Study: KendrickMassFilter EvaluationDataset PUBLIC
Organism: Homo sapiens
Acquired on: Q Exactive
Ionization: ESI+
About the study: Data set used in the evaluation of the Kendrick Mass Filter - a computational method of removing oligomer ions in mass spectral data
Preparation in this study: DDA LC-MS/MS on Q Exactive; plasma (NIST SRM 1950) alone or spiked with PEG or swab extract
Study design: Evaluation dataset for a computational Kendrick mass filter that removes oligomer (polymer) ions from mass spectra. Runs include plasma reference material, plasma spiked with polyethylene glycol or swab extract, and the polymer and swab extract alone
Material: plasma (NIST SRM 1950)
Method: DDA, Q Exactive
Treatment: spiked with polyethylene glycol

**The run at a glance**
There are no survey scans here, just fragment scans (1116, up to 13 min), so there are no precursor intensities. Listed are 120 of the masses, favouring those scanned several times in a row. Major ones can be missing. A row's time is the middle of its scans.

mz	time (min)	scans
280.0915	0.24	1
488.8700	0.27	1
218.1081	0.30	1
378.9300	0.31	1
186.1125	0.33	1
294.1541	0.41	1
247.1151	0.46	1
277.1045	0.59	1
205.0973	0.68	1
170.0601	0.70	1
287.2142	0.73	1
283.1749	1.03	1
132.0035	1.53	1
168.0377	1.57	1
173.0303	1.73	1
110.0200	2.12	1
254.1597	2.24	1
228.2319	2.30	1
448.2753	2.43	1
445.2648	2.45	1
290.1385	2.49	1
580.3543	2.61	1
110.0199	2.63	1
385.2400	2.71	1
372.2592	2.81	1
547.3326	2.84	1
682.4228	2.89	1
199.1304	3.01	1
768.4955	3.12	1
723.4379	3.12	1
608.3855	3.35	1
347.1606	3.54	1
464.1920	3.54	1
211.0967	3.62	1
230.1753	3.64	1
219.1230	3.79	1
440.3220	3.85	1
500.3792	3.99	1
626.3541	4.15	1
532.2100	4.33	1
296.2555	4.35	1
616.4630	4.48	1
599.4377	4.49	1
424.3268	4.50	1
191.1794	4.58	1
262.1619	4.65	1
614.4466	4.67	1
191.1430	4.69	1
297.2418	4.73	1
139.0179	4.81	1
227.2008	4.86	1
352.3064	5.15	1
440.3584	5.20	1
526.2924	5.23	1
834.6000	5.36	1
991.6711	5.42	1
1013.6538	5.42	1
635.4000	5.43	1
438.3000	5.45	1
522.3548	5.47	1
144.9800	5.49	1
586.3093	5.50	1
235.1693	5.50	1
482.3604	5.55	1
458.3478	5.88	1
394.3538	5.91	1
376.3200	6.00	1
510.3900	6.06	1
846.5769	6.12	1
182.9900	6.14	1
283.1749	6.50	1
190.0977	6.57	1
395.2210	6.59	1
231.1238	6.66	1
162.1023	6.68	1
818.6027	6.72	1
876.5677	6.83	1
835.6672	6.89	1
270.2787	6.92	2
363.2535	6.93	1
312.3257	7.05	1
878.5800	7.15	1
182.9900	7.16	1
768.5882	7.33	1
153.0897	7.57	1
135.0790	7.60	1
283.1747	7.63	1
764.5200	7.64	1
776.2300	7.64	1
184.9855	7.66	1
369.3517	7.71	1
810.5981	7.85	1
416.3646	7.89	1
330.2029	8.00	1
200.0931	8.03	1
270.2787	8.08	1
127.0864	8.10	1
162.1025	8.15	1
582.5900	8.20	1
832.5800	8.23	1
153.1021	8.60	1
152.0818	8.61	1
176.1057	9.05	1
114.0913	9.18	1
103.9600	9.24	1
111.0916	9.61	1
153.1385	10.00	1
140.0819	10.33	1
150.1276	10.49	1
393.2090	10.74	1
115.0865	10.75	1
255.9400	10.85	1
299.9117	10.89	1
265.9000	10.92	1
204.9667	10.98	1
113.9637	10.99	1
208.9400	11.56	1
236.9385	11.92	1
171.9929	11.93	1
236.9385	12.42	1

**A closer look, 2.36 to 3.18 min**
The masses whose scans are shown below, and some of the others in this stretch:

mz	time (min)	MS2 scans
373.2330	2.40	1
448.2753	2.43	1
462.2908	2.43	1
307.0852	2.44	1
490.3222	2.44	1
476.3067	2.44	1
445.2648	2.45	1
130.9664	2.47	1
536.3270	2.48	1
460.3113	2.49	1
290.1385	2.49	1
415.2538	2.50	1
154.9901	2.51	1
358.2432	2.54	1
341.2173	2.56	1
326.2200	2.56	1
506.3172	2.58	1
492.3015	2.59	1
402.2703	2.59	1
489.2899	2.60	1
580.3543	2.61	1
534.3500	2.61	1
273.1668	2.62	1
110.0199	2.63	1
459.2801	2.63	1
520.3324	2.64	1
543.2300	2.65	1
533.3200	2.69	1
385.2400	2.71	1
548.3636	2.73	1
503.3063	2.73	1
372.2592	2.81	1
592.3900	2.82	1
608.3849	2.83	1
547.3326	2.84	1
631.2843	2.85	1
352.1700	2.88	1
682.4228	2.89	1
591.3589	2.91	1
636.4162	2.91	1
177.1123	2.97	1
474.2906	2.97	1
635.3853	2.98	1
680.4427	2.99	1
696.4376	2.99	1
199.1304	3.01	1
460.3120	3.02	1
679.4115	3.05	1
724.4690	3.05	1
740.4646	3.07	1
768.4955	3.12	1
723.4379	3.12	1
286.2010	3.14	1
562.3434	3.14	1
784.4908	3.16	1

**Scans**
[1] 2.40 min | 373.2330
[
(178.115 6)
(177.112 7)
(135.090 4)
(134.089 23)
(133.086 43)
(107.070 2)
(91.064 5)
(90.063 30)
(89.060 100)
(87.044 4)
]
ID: By mass alone: 133.086 C6H13O3+, 89.060 C4H9O2+. Often a marker: 133.086 (polyethylene glycol unit), 89.060 (polyethylene glycol unit); isomers are possible. Formula: undetermined. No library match.

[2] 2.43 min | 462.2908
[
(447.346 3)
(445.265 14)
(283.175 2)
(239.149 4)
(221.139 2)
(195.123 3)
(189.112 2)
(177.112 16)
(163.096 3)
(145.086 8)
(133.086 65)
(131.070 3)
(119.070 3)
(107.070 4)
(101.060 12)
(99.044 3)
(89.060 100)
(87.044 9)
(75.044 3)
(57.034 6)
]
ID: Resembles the [M+NH4]+ spectrum of undecaethylene glycol (OCCOCCOCCOCCOCCOCCOCCOCCOCCOCCOCCO, m/z 520.3328); the precursor differs by -C3H6O. Ion C19H44NO11+, neutral C19H40O11. The scaffold is a hypothesis.
Assigned peaks: m/z 75.044 C3H7O2+; m/z 87.044 C4H7O2+; m/z 89.060 C4H9O2+; m/z 119.070 C5H11O3+; m/z 131.070 C6H11O3+; m/z 133.086 C6H13O3+; m/z 163.096 C7H15O4+; m/z 177.112 C8H17O4+; m/z 221.139 C10H21O5+; m/z 445.265 C19H41O11+

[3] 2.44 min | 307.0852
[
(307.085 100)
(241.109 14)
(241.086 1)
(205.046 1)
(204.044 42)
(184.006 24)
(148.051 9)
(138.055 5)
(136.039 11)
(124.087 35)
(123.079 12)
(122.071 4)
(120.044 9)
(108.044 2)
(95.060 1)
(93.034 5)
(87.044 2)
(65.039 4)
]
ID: [M+H]+ of C13H14N4O3S, probably Cc1cc(C)nc(NS(=O)(=O)c2ccc(NC=O)cc2)n1. (p = 0.73).
Possible structures for C13H14N4O3S [M+H]+ (probability): Cc1cc(C)nc(NS(=O)(=O)c2ccc(NC=O)cc2)n1: 73%; not listed: 27%
Assigned peaks: m/z 65.039 C5H5+; m/z 87.044 C4H7O2+; m/z 93.034 C6H5O+; m/z 108.044 C6H6NO+; m/z 120.044 C7H6NO+ (*c1ccc(NC=O)cc1); m/z 122.071 C6H8N3+ (*Nc1nc(C)cc(C)n1); m/z 123.079 C6H9N3+•; m/z 124.087 C6H10N3+ (*Nc1nc(C)cc(C)n1); m/z 136.039 C7H6NO2+; m/z 138.055 C7H8NO2+; m/z 148.051 C7H6N3O+; m/z 184.006 C7H6NO3S+ (*S(=O)(=O)c1ccc(NC=O)cc1); m/z 204.044 C6H10N3O3S+; m/z 241.109 C13H13N4O+; m/z 307.085 C13H15N4O3S+ precursor

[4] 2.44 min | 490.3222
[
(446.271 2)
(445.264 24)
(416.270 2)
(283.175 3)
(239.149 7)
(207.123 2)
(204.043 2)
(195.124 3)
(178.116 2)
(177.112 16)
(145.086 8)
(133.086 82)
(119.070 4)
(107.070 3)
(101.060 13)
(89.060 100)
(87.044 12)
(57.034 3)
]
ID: Ion formula C21H48NO11+; adduct and structure open. (p = 0.94).
Assigned peaks: m/z 87.044 C4H7O2+; m/z 89.060 C4H9O2+; m/z 101.060 C5H9O2+; m/z 119.070 C5H11O3+; m/z 133.086 C6H13O3+; m/z 145.086 C7H13O3+; m/z 177.112 C8H17O4+; m/z 239.149 C10H23O6+; m/z 445.264 C19H41O11+

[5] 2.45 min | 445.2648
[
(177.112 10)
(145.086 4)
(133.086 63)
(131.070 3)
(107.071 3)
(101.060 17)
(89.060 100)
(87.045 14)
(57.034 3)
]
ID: Appears at about the same time as scan 2, and together they fit one molecule, C19H40O11, as [M+NH4]+ there and [M+H]+ here. So this ion is probably C19H41O11+.
Assigned peaks: m/z 87.045 C4H7O2+; m/z 89.060 C4H9O2+; m/z 101.060 C5H9O2+; m/z 133.086 C6H13O3+; m/z 145.086 C7H13O3+; m/z 177.112 C8H17O4+

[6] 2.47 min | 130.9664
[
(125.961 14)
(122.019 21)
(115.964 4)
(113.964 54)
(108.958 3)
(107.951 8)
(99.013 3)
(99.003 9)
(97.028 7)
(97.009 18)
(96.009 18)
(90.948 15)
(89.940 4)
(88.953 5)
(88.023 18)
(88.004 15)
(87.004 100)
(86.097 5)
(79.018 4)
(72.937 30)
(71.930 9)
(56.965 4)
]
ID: Likely iron adduct ion: FeC2H5NO2+. (p = 0.97)

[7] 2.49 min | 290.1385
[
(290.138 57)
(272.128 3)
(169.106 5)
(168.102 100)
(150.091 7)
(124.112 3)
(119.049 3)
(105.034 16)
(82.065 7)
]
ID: [M+H]+ of Benzoylecgonine (C16H19NO4); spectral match. CN1C2CCC1C(C(=O)O)C(OC(=O)c1ccccc1)C2 A positional isomer or stereoisomer could give the same spectrum.
Assigned peaks: m/z 82.065 C5H8N+; m/z 105.034 C7H5O+ benzoyl; m/z 119.049 C8H7O+; m/z 124.112 C8H14N+; m/z 150.091 C9H12NO+; m/z 168.102 C9H14NO2+ (*C1CC2CCC(C1C(=O)O)N2C); m/z 272.128 C16H18NO3+; m/z 290.138 C16H20NO4+ precursor

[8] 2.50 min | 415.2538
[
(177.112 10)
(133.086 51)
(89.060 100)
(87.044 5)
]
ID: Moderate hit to Nonaethylene glycol, OCCOCCOCCOCCOCCOCCOCCOCCOCCO; C18H38O10 as [M+H]+. The formula is firmer than the structure.
Assigned peaks: m/z 87.044 C4H7O2+; m/z 89.060 C4H9O2+; m/z 133.086 C6H13O3+; m/z 177.112 C8H17O4+

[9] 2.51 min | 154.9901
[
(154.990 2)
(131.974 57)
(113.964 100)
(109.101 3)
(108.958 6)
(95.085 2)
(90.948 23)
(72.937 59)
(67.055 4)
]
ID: Reads as inorganic or metal-containing ion. (p = 0.80)

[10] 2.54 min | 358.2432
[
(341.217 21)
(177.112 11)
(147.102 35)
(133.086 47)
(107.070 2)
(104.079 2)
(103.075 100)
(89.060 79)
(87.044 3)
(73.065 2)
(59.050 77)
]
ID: [M+NH4]+ of C15H32O8, probably COCCOCCOCCOCCOCCOCCOCCO. (p = 0.74).
Possible structures for C15H32O8 [M+NH4]+ (probability): COCCOCCOCCOCCOCCOCCOCCO: 74%; not listed: 26%
Assigned peaks: m/z 59.050 C3H7O+; m/z 89.060 C4H9O2+; m/z 103.075 C5H11O2+ (*CCOCCOC); m/z 133.086 C6H13O3+; m/z 147.102 C7H15O3+ (*CCOCCOCCOC); m/z 177.112 C8H17O4+; m/z 341.217 C15H33O8+

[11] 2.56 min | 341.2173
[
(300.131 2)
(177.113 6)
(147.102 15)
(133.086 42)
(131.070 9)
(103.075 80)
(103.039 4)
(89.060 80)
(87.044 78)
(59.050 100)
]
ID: Elutes with scan 10, and together they fit one molecule, C15H32O8, as [M+NH4]+ there and [M+H]+ here. Tentatively COCCOCCOCCOCCOCCOCCOCCO (C15H32O8, [M+H]+). (p = 0.64).
Possible structures for C15H32O8 [M+H]+ (probability): COCCOCCOCCOCCOCCOCCOCCO: 64%; not listed: 36%
Assigned peaks: m/z 59.050 C3H7O+; m/z 87.044 C4H7O2+; m/z 89.060 C4H9O2+; m/z 103.075 C5H11O2+; m/z 131.070 C6H11O3+; m/z 133.086 C6H13O3+; m/z 147.102 C7H15O3+; m/z 177.113 C8H17O4+

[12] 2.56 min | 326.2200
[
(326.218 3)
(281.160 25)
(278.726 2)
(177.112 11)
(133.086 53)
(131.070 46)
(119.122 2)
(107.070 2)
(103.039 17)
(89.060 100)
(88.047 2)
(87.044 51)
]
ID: Best ion formula, uncertain: C14H32NO7+. (p = 0.77).
Assigned peaks: m/z 87.044 C4H7O2+; m/z 89.060 C4H9O2+; m/z 103.039 C4H7O3+; m/z 131.070 C6H11O3+; m/z 133.086 C6H13O3+; m/z 177.112 C8H17O4+; m/z 281.160 C12H25O7+; m/z 326.218 C14H32NO7+ precursor

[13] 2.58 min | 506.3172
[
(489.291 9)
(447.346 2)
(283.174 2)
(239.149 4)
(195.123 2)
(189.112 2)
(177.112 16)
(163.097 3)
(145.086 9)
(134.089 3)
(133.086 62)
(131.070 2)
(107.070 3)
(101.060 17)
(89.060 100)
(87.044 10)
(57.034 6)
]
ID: Level 3: related to the [M+NH4]+ ion of undecaethylene glycol, OCCOCCOCCOCCOCCOCCOCCOCCOCCOCCOCCO, with -CH2 (-14.0157 Da). Formula C21H44O12, [M+NH4]+. Suggests one CH2 fewer (demethylated form or lower homolog). The formula is firmer than the structure.
Assigned peaks: m/z 87.044 C4H7O2+; m/z 89.060 C4H9O2+; m/z 131.070 C6H11O3+; m/z 133.086 C6H13O3+; m/z 163.097 C7H15O4+; m/z 177.112 C8H17O4+; m/z 489.291 C21H45O12+

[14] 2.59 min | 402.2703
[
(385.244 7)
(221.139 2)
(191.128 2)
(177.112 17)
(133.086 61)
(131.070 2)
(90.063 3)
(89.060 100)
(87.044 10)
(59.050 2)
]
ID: Likely formula C17H36O9 ([M+NH4]+, ion C17H40NO9+). (p = 0.98).
Possible structures for C17H36O9 [M+NH4]+ (probability): COCCOCCOCCOCCOCCOCCOCCOCCO: 23%; OCCOCCOCCOCCCOCCOCCOCCOCCO (in silico): 6%; OCCOCCOCCCOCCOCCOCCOCCOCCO (in silico): 3%; not listed: 68%
Assigned peaks: m/z 87.044 C4H7O2+; m/z 89.060 C4H9O2+; m/z 133.086 C6H13O3+; m/z 177.112 C8H17O4+; m/z 385.244 C17H37O9+

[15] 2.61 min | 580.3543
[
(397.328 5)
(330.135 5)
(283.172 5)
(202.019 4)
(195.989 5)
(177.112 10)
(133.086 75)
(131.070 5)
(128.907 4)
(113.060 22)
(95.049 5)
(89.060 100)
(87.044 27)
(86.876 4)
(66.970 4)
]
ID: Best ion formula, uncertain: C24H54NO14+. (p = 0.66).
Possible structures for C24H50O14 [M+NH4]+ (probability): OCCOCCOCCOCCOCCOCCOCCOCCOCCOCCOCCOCCOO: 20%; OCCOCCOCCOCCOCCOCCOOCCOCCOCCOCCOCCOCCO: 4%; not listed: 76%
Assigned peaks: m/z 87.044 C4H7O2+; m/z 89.060 C4H9O2+; m/z 95.049 C6H7O+; m/z 113.060 C6H9O2+; m/z 131.070 C6H11O3+; m/z 133.086 C6H13O3+; m/z 177.112 C8H17O4+; m/z 202.019 C3H8NO9+

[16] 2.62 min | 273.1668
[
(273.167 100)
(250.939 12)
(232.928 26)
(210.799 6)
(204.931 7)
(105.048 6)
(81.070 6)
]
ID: Ion formula C12H26NaO5+; adduct and structure open. Another ion of the same compound would help confirm this.

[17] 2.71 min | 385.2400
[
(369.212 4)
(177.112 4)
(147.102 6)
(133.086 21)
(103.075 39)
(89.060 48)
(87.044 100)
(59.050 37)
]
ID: By mass alone: 147.102 C7H15O3+, 133.086 C6H13O3+, 103.075 C5H11O2+, 89.060 C4H9O2+, 87.044 C4H7O2+, 59.050 C3H7O+. Often a marker: 133.086 (polyethylene glycol unit), 89.060 (polyethylene glycol unit); isomers are possible. Formula: undetermined. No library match.

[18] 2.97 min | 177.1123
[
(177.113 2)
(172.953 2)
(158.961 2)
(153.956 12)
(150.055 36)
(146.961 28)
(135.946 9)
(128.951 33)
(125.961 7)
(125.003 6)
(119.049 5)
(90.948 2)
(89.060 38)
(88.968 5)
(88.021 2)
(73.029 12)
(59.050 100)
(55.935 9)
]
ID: Likely formula C8H16O4 ([M+H]+, ion C8H17O4+). (p = 0.99).
Possible structures for C8H16O4 [M+H]+ (probability): Metaldehyde, CC1OC(C)OC(C)OC(C)O1: 23%; 12-Crown-4, C1COCCOCCOCCO1: 7%; 2-[2-(1-methoxyethoxy)ethoxymethyl]oxirane, COC(C)OCCOCC1CO1: 6%; not listed: 64%
Assigned peaks: m/z 59.050 C3H7O+; m/z 73.029 C3H5O2+; m/z 89.060 C4H9O2+; m/z 177.113 C8H17O4+ precursor

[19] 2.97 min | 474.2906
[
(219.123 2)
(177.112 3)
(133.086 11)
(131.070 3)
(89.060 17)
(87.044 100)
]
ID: Likely formula C20H40O11 ([M+NH4]+, ion C20H44NO11+). (p = 1.00).
Possible structures for C20H40O11 [M+NH4]+ (probability): CC(=O)OCCOCCOCCOCCOCCOCCOCCOCCOCCO (in silico): 23%; not listed: 77%
Assigned peaks: m/z 87.044 C4H7O2+; m/z 89.060 C4H9O2+; m/z 133.086 C6H13O3+

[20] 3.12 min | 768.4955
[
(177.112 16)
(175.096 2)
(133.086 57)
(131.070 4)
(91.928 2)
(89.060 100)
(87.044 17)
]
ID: Likely formula C34H70O17 ([M+NH4]+, ion C34H74NO17+). (p = 0.90). Likely class: Organooxygen compounds.
Possible structures for C34H70O17 [M+NH4]+ (probability): CCC(CO)(COCCOCCOCCOCCOCCOCCOCCO)COCCOCCOCCOCCOCCOCCOCCO (in silico): 7%; CCC(COCCOCCOCCOCCO)(COCCOCCOCCOCCOCCO)COCCOCCOCCOCCOCCO (in silico): 4%; not listed: 89%
Assigned peaks: m/z 87.044 C4H7O2+; m/z 89.060 C4H9O2+; m/z 131.070 C6H11O3+; m/z 133.086 C6H13O3+; m/z 177.112 C8H17O4+

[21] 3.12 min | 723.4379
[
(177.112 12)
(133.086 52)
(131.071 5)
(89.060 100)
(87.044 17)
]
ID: C32H66O17, seen as [M+H]+; assigned to HO-PEG16-OH, OCCOCCOCCOCCOCCOCCOCCOCCOCCOCCOCCOCCOCCOCCOCCOCCO. (p = 0.95). Likely class: Organooxygen compounds.
Possible structures for C32H66O17 [M+H]+ (probability): HO-PEG16-OH, OCCOCCOCCOCCOCCOCCOCCOCCOCCOCCOCCOCCOCCOCCOCCOCCO: 95%; not listed: 5%
Assigned peaks: m/z 87.044 C4H7O2+; m/z 89.060 C4H9O2+ (*CCOCCO); m/z 131.071 C6H11O3+; m/z 133.086 C6H13O3+ (*CCOCCOCCO); m/z 177.112 C8H17O4+ (*CCOCCOCCOCCO)

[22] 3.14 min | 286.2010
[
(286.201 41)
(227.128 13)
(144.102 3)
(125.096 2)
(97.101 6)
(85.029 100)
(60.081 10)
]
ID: Ion formula C15H28NO4+; adduct and structure open. (p = 1.00).
Assigned peaks: m/z 60.081 C3H10N+; m/z 85.029 C4H5O2+; m/z 97.101 C7H13+; m/z 227.128 C12H19O4+; m/z 286.201 C15H28NO4+ precursor

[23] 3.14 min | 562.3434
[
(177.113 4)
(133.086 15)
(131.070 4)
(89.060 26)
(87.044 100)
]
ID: Likely formula C24H48O13 ([M+NH4]+, ion C24H52NO13+). (p = 1.00). Likely class: Organooxygen compounds.
Possible structures for C24H48O13 [M+NH4]+ (probability): CC(=O)OCCOCCOCCOCCOCCOCCOCCOCCOCCOCCOCCO (in silico): 22%; not listed: 78%
Assigned peaks: m/z 87.044 C4H7O2+; m/z 89.060 C4H9O2+; m/z 133.086 C6H13O3+

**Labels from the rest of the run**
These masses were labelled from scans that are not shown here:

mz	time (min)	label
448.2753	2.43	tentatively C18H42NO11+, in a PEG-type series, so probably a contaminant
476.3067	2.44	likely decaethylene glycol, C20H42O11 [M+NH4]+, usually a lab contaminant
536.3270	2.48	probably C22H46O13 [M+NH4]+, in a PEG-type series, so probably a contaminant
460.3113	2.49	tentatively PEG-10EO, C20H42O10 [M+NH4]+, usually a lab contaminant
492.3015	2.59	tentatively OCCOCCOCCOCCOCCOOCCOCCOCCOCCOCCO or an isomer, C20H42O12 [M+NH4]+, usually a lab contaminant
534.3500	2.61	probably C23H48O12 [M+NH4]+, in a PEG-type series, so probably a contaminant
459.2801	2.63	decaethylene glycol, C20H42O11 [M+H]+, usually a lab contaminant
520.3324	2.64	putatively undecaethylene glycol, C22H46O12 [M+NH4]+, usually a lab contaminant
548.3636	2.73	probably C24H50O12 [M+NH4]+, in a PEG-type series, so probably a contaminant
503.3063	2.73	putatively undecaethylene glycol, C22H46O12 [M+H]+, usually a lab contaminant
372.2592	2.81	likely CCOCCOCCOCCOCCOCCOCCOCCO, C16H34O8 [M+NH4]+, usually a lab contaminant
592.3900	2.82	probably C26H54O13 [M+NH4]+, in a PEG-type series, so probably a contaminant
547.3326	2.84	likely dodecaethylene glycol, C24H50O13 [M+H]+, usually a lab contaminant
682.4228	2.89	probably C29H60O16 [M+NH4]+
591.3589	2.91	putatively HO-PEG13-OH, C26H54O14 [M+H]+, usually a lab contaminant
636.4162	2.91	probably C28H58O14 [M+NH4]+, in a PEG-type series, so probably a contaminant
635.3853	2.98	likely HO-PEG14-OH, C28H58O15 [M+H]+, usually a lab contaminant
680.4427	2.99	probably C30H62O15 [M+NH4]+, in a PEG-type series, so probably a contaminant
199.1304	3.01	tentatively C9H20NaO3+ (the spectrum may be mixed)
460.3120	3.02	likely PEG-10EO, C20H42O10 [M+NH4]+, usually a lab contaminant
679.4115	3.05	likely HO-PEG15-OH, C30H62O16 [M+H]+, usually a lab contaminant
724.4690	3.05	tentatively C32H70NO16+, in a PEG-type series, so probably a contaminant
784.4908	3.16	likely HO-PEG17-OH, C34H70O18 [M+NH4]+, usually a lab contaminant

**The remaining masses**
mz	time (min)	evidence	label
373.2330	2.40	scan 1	unlabelled
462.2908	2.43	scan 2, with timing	probably [M+NH4]+ of the molecule that gives 445.2648 (C19H40O11)
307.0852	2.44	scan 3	likely Cc1cc(C)nc(NS(=O)(=O)c2ccc(NC=O)cc2)n1, C13H14N4O3S [M+H]+
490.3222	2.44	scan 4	C21H48NO11+, in a PEG-type series, so probably a contaminant
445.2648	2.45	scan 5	probably C19H40O11 [M+H]+
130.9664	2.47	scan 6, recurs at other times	probably an iron adduct ion (perhaps background, or a peak's tail)
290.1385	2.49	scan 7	putatively Benzoylecgonine, C16H19NO4 [M+H]+
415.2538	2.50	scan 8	tentatively Nonaethylene glycol or an isomer, C18H38O10 [M+H]+, usually a lab contaminant
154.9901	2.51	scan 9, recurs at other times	probably an inorganic or metal-containing ion (perhaps background, or a peak's tail)
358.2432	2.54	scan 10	likely COCCOCCOCCOCCOCCOCCOCCO, C15H32O8 [M+NH4]+, usually a lab contaminant
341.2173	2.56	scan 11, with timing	probably [M+H]+ of the molecule that gives 358.2432 (likely COCCOCCOCCOCCOCCOCCOCCO), usually a lab contaminant
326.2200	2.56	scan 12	tentatively C14H32NO7+
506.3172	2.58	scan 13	probably C21H44O12 [M+NH4]+
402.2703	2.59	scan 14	probably C17H36O9 [M+NH4]+, in a PEG-type series, so probably a contaminant
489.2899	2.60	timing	probably [M+H]+ of the molecule that gives 506.3172 (C21H44O12)
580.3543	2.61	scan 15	tentatively C24H54NO14+, in a PEG-type series, so probably a contaminant
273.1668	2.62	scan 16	probably C12H26NaO5+
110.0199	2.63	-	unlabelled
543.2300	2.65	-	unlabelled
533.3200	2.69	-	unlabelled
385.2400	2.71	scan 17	unlabelled
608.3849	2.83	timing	probably [M+NH4]+ of the molecule that gives 591.3589 (putatively HO-PEG13-OH), usually a lab contaminant
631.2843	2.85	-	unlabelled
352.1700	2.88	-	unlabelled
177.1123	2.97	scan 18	probably C8H16O4 [M+H]+
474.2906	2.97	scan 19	probably C20H40O11 [M+NH4]+
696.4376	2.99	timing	probably [M+NH4]+ of the molecule that gives 679.4115 (likely HO-PEG15-OH), usually a lab contaminant
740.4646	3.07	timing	probably [M+NH4]+ of the molecule that gives 723.4379 (HO-PEG16-OH), usually a lab contaminant
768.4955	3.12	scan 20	probably C34H70O17 [M+NH4]+, in a PEG-type series, so probably a contaminant
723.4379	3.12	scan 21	HO-PEG16-OH, C32H66O17 [M+H]+, usually a lab contaminant
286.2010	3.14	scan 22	C15H28NO4+
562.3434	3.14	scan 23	probably C24H48O13 [M+NH4]+

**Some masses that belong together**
- At 2.45 min, 2 masses probably come from one molecule, C19H40O11: 445.2648 [M+H]+ and 462.2908 [M+NH4]+.
- At 2.54 min, 2 masses probably come from one molecule, likely COCCOCCOCCOCCOCCOCCOCCO (C15H32O8), usually a lab contaminant: 358.2432 [M+NH4]+ and 341.2173 [M+H]+.
- At 2.58 min, 2 masses probably come from one molecule, C21H44O12: 506.3172 [M+NH4]+ and 489.2899 [M+H]+.
- At 2.91 min, 2 masses probably come from one molecule, putatively HO-PEG13-OH (C26H54O14), usually a lab contaminant: 591.3589 [M+H]+ and 608.3849 [M+NH4]+.
- At 3.05 min, 2 masses probably come from one molecule, likely HO-PEG15-OH (C30H62O16), usually a lab contaminant: 679.4115 [M+H]+ and 696.4376 [M+NH4]+.
- At 3.12 min, 2 masses probably come from one molecule, HO-PEG16-OH (C32H66O17), usually a lab contaminant: 723.4379 [M+H]+ and 740.4646 [M+NH4]+.